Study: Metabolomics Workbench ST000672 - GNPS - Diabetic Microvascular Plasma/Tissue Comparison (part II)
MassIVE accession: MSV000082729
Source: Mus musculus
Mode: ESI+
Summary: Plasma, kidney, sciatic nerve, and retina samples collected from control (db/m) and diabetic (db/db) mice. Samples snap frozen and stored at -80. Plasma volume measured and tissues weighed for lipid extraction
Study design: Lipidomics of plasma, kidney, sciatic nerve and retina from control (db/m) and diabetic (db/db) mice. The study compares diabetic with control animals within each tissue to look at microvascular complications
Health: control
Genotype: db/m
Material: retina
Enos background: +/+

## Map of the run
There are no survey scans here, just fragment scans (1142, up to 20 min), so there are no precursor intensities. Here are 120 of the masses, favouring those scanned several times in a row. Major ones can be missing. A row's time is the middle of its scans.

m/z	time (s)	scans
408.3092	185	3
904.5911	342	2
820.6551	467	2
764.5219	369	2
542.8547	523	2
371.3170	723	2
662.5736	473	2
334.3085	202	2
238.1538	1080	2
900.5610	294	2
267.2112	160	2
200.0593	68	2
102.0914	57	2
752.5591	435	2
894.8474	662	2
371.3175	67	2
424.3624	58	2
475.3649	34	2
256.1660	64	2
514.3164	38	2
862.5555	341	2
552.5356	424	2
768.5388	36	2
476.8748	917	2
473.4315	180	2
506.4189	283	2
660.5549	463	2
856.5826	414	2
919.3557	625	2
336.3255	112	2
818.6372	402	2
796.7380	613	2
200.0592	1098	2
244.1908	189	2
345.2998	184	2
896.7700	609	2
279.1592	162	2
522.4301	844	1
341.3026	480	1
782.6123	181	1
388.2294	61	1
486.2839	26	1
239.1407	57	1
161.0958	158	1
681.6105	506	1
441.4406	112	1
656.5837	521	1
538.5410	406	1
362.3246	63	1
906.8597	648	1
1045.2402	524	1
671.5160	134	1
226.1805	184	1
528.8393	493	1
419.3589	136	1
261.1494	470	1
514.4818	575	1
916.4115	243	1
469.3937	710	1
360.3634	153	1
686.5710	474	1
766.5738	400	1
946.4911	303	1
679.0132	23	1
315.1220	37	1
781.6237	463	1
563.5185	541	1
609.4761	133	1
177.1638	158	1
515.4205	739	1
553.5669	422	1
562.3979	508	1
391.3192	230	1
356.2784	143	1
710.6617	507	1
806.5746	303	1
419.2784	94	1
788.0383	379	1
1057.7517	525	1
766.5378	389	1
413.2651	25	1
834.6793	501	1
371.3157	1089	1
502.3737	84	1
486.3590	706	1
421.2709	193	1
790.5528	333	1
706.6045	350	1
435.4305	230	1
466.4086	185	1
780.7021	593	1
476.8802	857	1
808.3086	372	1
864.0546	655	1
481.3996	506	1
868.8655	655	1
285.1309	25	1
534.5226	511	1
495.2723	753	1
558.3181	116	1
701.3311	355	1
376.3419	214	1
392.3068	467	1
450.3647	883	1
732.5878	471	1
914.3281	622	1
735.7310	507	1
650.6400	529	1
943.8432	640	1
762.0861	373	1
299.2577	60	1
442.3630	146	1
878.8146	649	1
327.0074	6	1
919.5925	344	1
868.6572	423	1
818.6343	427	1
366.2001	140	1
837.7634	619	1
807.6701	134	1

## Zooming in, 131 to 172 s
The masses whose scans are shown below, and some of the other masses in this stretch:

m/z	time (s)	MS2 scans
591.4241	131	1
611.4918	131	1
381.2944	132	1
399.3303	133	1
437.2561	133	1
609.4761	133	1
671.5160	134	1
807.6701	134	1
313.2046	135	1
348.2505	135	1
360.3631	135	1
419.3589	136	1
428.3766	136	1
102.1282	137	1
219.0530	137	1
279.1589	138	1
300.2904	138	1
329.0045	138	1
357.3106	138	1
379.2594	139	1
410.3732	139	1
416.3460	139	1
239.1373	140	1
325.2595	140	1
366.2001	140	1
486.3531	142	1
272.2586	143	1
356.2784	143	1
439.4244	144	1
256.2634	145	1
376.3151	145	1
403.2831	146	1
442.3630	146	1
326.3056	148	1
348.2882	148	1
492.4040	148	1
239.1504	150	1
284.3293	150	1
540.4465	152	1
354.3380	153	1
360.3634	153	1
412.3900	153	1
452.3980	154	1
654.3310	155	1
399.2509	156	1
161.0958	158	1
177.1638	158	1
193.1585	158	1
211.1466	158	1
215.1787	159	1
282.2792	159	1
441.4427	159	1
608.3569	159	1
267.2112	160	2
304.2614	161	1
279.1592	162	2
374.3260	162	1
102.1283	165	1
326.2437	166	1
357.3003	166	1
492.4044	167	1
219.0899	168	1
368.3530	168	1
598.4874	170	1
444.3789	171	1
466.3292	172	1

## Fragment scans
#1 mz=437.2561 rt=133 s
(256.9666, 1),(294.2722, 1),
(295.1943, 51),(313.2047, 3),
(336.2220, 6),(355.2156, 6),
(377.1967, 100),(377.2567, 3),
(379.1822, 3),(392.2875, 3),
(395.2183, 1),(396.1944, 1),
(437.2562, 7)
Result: Best ion formula, uncertain: C25H33N4O3+.
Annotated peaks:
- 437.2562 C25H33N4O3+ precursor
- 377.1967 C22H25N4O2+ (C3H8O lost)
- 295.1943 C20H25NO+•

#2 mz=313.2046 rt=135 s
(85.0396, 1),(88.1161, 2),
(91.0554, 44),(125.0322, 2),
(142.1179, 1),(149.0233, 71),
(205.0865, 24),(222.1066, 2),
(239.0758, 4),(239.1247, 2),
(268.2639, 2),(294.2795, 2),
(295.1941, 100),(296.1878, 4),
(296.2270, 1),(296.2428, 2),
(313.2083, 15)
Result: Mass differences fit H2O to 295.1941. By mass alone: 91.0554 C7H7+. No formula scored well. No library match.

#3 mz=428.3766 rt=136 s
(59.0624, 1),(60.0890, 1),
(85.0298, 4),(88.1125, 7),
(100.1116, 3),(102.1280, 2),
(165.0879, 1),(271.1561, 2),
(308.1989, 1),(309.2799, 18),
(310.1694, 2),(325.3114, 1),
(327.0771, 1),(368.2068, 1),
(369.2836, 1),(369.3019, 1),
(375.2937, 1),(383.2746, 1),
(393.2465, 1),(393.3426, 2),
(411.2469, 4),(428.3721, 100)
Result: Best ion formula, uncertain: C25H50NO4+. This scan alone may not settle the call.
Annotated peaks:
- 428.3721 C25H50NO4+ precursor
- 369.3019 C22H41O4+ (C3H9N lost)
- 325.3114 C21H41O2+ (C4H9NO2 lost)
- 309.2799 C20H37O2+ (C5H13NO2 lost)
- 102.1280 C6H16N+
- 100.1116 C6H14N+
- 88.1125 C5H14N+

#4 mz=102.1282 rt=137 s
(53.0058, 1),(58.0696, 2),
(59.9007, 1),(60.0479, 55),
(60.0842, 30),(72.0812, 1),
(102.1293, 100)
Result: Best ion formula, uncertain: C6H16N+.

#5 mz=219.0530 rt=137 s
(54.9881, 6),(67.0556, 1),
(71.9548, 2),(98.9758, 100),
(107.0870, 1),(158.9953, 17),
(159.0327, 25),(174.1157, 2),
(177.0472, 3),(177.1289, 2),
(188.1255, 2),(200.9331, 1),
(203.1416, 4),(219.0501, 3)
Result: Reads as metal adduct ion.

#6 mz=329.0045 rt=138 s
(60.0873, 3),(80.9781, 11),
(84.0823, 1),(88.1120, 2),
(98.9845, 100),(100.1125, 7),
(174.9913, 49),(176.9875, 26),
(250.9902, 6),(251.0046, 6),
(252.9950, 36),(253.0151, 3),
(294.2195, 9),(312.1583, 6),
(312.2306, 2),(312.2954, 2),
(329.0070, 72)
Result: By mass alone: 100.1125 C6H14N+. No formula scored well. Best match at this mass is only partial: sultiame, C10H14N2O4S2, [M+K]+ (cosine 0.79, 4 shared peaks).

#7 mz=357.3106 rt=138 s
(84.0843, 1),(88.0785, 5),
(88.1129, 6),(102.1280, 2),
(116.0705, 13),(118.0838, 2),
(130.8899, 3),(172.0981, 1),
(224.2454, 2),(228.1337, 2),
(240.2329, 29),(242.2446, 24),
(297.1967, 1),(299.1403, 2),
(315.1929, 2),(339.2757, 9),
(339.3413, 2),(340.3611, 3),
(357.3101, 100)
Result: Best ion formula, uncertain: C20H41N2O3+.
Annotated peaks:
- 357.3101 C20H41N2O3+ precursor
- 240.2329 C15H30NO+ (C5H11NO2 lost)
- 172.0981 C8H14NO3+ (C12H27N lost)
- 116.0705 C5H10NO2+
- 102.1280 C6H16N+
- 88.1129 C5H14N+

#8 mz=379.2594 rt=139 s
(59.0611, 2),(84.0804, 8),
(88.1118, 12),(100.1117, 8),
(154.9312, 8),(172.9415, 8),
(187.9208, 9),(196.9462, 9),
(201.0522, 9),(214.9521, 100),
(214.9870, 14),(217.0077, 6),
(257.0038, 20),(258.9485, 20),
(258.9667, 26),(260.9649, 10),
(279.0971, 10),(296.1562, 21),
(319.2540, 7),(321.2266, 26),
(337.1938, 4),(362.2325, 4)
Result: Best ion formula, uncertain: C24H36NaO2+. Another ion of the same compound would help confirm this.

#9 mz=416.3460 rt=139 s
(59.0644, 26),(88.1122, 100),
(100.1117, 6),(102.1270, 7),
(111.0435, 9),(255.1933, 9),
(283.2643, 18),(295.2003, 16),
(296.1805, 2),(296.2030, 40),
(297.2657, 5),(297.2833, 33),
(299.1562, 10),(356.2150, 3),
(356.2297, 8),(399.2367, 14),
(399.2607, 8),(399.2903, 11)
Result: By mass alone: 102.1270 C6H16N+, 100.1117 C6H14N+, 88.1122 C5H14N+. No formula scored well. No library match.

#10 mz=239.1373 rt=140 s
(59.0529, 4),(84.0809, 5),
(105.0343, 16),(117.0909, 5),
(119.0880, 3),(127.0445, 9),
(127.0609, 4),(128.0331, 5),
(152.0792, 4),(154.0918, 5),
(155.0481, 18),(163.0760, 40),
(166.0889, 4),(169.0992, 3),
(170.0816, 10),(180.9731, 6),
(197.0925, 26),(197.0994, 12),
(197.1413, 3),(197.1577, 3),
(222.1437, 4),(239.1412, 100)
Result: Best ion formula, uncertain: C12H19N2O3+. This spectrum alone may not be enough to confirm it.
Ranked candidates for C12H15NO3 [M+NH4]+:
- 0.19 Carbofuran, CNC(=O)Oc1cccc2c1OC(C)(C)C2
- 0.81 something else
Annotated peaks:
- 239.1412 C12H19N2O3+ precursor
- 197.0925 C9H13N2O3+ (C3H6 lost)
- 170.0816 C8H12NO3+ (C4H7N lost)
- 163.0760 C10H11O2+ (C2H8N2O lost)
- 128.0331 C5H6NO3+ (C7H13N lost)
- 117.0909 C6H13O2+ (C6H6N2O lost)
- 105.0343 C7H5O+ (C5H14N2O2 lost)
- 84.0809 C5H10N+ (C7H9NO3 lost)

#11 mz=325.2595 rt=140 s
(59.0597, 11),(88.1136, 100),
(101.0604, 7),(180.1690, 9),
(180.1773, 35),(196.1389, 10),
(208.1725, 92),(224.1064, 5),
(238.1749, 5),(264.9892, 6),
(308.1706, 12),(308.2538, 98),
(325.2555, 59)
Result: By mass alone: 101.0604 C5H9O2+, 59.0597 C2H7N2+. No formula scored well. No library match.

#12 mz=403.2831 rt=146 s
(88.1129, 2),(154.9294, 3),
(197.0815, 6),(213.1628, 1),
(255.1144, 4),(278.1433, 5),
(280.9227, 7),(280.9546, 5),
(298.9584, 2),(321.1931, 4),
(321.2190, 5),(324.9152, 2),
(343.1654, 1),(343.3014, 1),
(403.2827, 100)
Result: Best ion formula, uncertain: C23H40NaO4+. Another ion of the same compound would help confirm this.

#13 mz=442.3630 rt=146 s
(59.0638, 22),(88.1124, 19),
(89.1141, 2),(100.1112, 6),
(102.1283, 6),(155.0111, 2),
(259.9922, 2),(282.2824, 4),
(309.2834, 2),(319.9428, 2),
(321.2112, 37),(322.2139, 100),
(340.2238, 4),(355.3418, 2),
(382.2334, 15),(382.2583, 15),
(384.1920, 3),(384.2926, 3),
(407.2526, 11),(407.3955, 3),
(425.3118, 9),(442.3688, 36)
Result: By mass alone: 102.1283 C6H16N+, 100.1112 C6H14N+, 88.1124 C5H14N+. No formula scored well. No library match.

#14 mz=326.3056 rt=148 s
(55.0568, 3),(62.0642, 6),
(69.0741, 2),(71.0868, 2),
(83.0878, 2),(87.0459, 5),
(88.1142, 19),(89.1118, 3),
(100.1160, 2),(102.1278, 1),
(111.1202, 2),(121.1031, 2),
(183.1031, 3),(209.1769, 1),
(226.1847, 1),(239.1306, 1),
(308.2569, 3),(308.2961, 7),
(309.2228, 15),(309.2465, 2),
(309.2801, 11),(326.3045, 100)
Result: The ion is C20H40NO2+.

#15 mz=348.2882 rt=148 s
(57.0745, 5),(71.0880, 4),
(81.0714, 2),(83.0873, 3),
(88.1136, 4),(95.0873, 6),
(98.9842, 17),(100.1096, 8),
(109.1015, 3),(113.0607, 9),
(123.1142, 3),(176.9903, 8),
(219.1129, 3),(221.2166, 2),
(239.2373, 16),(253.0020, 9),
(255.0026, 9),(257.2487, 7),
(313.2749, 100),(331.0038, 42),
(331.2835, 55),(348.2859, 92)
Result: Tentatively the lipid NAE 18:1 (C20H39NO2, [M+Na]+). Another ion of the same compound would help confirm this.
Annotated peaks:
- 348.2859 C20H39NNaO2+ precursor
- 257.2487 C16H33O2+ (C4H6NNa lost)
- 239.2373 C16H31O+ (C4H8NNaO lost)
- 113.0607 C6H9O2+

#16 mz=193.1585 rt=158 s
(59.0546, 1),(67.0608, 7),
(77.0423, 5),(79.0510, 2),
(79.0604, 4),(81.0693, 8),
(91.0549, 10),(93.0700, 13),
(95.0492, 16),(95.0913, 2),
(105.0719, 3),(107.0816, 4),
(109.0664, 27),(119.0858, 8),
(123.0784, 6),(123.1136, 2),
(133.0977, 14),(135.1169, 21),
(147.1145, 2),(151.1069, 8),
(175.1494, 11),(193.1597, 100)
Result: The ion is C13H21O+. This scan alone may not settle the call.
Ranked candidates for C13H20O [M+H]+:
- 0.10 beta-ionone, CC(=O)C=CC1=C(C)CCCC1(C)C
- 0.05 pseudoionone, CC(=O)C=CC=C(C)CCC=C(C)C
- 0.85 something else
Annotated peaks:
- 193.1597 C13H21O+ precursor
- 175.1494 C13H19+ (H2O lost)
- 135.1169 C10H15+ (C3H6O lost)
- 119.0858 C9H11+ (C4H10O lost)
- 95.0492 C6H7O+ (C7H14 lost)
- 93.0700 C7H9+ (C6H12O lost)
- 91.0549 C7H7+ (C6H14O lost)
- 81.0693 C6H9+ (C7H12O lost)

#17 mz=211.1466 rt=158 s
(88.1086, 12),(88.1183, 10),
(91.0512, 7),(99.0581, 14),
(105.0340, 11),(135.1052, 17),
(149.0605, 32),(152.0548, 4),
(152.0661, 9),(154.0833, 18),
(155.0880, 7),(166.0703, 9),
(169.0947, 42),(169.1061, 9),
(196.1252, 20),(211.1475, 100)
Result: Best ion formula, uncertain: C14H20Na+. Another ion of the same compound would help confirm this.

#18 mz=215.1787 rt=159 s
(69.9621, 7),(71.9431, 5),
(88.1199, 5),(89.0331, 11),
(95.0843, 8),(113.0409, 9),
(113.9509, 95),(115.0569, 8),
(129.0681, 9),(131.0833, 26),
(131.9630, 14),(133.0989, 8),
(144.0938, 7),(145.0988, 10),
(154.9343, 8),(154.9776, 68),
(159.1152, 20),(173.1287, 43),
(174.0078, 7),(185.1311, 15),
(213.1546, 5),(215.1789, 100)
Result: Best ion formula, uncertain: C16H23+. This spectrum alone may not be enough to confirm it. Some main peaks are unassigned, so the spectrum may be mixed.

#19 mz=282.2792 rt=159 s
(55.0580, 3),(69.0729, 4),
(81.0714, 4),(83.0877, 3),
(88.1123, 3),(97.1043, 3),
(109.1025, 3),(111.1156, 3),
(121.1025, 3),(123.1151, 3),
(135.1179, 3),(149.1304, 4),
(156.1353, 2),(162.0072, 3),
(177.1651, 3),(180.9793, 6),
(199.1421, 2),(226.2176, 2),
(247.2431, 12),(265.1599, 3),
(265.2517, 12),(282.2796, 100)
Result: Likely the lipid FA 18:1 amide (C18H35NO, [M+H]+).

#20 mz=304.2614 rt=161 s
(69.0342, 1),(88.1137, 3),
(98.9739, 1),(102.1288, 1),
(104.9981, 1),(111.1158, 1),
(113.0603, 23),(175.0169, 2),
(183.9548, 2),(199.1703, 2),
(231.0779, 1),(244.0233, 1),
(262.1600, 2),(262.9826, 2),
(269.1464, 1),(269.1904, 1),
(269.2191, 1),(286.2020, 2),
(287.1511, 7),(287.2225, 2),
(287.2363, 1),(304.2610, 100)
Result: Elutes with scan 19, and the two masses fit one molecule, C18H35NO, as [M+H]+ there and [M+Na]+ here. The ion is then C18H35NNaO+.

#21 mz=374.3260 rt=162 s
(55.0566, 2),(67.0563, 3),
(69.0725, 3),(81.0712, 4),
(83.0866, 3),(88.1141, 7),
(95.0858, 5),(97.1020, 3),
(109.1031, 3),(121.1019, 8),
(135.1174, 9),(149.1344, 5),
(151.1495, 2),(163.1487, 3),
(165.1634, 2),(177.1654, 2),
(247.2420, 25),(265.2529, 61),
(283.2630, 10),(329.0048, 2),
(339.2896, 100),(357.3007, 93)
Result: [M+NH4]+ of MG 18:1, C21H40O4.
Annotated peaks:
- 357.3007 C21H41O4+ (NH3 lost)
- 339.2896 C21H39O3+ (H2O + NH3 lost)
- 283.2630 C18H35O2+ (C3H9NO2 lost)
- 265.2529 C18H33O+
- 247.2420 C18H31+
- 135.1174 C10H15+
- 121.1019 C9H13+
- 95.0858 C7H11+

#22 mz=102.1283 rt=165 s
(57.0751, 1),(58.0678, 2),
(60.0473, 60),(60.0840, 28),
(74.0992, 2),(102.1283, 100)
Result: Best ion formula, uncertain: C6H16N+.

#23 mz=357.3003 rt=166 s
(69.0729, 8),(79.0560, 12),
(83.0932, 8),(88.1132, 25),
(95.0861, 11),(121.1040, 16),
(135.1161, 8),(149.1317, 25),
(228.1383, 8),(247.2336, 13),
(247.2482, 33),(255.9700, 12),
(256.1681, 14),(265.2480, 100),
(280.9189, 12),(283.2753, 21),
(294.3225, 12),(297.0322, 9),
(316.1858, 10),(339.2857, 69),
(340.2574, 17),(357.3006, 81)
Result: Appears at about the same time as scan 21, and together they fit one molecule, C21H40O4, as [M+NH4]+ there and [M+H]+ here. So this ion is probably C21H41O4+.

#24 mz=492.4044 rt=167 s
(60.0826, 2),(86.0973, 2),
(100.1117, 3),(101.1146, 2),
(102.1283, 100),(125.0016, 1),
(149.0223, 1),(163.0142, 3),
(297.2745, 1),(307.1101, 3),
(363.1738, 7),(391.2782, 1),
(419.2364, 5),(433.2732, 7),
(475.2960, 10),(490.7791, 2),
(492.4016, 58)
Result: By mass alone: 102.1283 C6H16N+. Tentative formulas, best first: C30H54NO4+ 0.44. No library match.

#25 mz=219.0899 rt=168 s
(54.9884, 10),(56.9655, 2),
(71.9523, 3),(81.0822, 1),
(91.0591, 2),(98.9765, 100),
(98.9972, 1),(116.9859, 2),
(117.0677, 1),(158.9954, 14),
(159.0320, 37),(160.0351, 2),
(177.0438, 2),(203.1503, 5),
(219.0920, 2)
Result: Reads as metal adduct ion.

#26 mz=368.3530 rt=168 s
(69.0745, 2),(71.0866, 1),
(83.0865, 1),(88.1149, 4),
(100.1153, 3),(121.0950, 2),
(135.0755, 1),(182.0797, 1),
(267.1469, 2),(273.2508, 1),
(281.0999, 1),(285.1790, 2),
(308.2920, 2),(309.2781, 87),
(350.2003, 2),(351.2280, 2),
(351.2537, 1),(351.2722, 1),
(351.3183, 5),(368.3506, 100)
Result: Best ion formula, uncertain: C23H46NO2+. This scan alone may not settle the call.
Annotated peaks:
- 368.3506 C23H46NO2+ precursor
- 309.2781 C20H37O2+ (C3H9N lost)

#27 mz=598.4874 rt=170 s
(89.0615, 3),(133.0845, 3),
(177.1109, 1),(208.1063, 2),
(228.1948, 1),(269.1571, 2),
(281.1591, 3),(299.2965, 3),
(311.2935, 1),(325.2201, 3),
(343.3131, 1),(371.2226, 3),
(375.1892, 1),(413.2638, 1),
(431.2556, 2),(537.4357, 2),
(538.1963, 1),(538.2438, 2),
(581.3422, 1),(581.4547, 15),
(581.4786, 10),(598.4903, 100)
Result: The ion is C31H68NO9+. This scan alone may not settle the call.

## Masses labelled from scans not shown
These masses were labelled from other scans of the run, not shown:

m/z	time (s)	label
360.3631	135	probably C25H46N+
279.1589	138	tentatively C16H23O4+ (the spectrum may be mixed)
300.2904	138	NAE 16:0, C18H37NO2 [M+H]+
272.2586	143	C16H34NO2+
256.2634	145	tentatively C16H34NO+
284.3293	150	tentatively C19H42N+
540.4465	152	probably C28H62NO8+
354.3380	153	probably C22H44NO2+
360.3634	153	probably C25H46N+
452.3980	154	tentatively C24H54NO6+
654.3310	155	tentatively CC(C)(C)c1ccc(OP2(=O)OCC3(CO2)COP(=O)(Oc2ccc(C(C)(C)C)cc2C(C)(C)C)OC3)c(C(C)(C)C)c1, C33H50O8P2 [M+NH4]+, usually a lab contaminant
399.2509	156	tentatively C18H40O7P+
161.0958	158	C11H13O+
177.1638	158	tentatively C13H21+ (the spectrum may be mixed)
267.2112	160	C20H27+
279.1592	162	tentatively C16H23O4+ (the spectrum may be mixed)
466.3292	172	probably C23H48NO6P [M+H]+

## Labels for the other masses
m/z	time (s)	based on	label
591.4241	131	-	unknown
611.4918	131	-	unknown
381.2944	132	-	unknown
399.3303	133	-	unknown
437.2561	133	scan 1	tentatively C25H33N4O3+
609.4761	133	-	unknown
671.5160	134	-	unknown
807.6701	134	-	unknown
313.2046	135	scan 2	unknown
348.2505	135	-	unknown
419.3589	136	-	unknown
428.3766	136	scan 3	tentatively C25H50NO4+
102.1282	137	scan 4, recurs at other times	tentatively C6H16N+ (perhaps background, or a peak's tail)
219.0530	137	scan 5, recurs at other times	probably a metal adduct ion (perhaps background, or a peak's tail)
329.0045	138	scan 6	unknown
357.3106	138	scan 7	tentatively C20H41N2O3+
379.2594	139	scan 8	tentatively C24H36NaO2+
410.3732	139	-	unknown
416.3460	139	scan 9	unknown
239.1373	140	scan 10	tentatively C12H19N2O3+
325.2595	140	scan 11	unknown
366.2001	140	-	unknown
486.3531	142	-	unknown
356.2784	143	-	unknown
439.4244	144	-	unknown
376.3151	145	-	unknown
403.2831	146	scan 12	tentatively C23H40NaO4+
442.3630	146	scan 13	unknown
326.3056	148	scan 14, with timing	probably [M+H]+ of the molecule that gives 348.2882 (tentatively NAE 18:1)
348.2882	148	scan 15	tentatively NAE 18:1, C20H39NO2 [M+Na]+
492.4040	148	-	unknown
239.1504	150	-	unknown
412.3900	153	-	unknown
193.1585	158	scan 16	probably C13H21O+
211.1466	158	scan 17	tentatively C14H20Na+
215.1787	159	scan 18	tentatively C16H23+ (the spectrum may be mixed)
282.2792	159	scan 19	likely FA 18:1 amide, C18H35NO [M+H]+, usually a lab contaminant
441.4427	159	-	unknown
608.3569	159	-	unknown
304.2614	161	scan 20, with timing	probably [M+Na]+ of the molecule that gives 282.2792 (likely FA 18:1 amide), usually a lab contaminant
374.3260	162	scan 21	MG 18:1, C21H40O4 [M+NH4]+
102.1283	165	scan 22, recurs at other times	tentatively C6H16N+ (perhaps background, or a peak's tail)
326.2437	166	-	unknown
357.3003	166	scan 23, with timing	probably [M+H]+ of the molecule that gives 374.3260 (MG 18:1)
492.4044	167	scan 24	unknown
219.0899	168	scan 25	probably a metal adduct ion
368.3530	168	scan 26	tentatively C23H46NO2+
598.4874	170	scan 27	probably C31H68NO9+
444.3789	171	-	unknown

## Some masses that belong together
- At 148 s, 2 masses probably come from one molecule, tentatively NAE 18:1 (C20H39NO2): 348.2882 [M+Na]+ and 326.3056 [M+H]+.
- At 159 s, 2 masses probably come from one molecule, likely FA 18:1 amide (C18H35NO), usually a lab contaminant: 282.2792 [M+H]+ and 304.2614 [M+Na]+.
- At 162 s, 2 masses probably come from one molecule, MG 18:1 (C21H40O4): 374.3260 [M+NH4]+ and 357.3003 [M+H]+.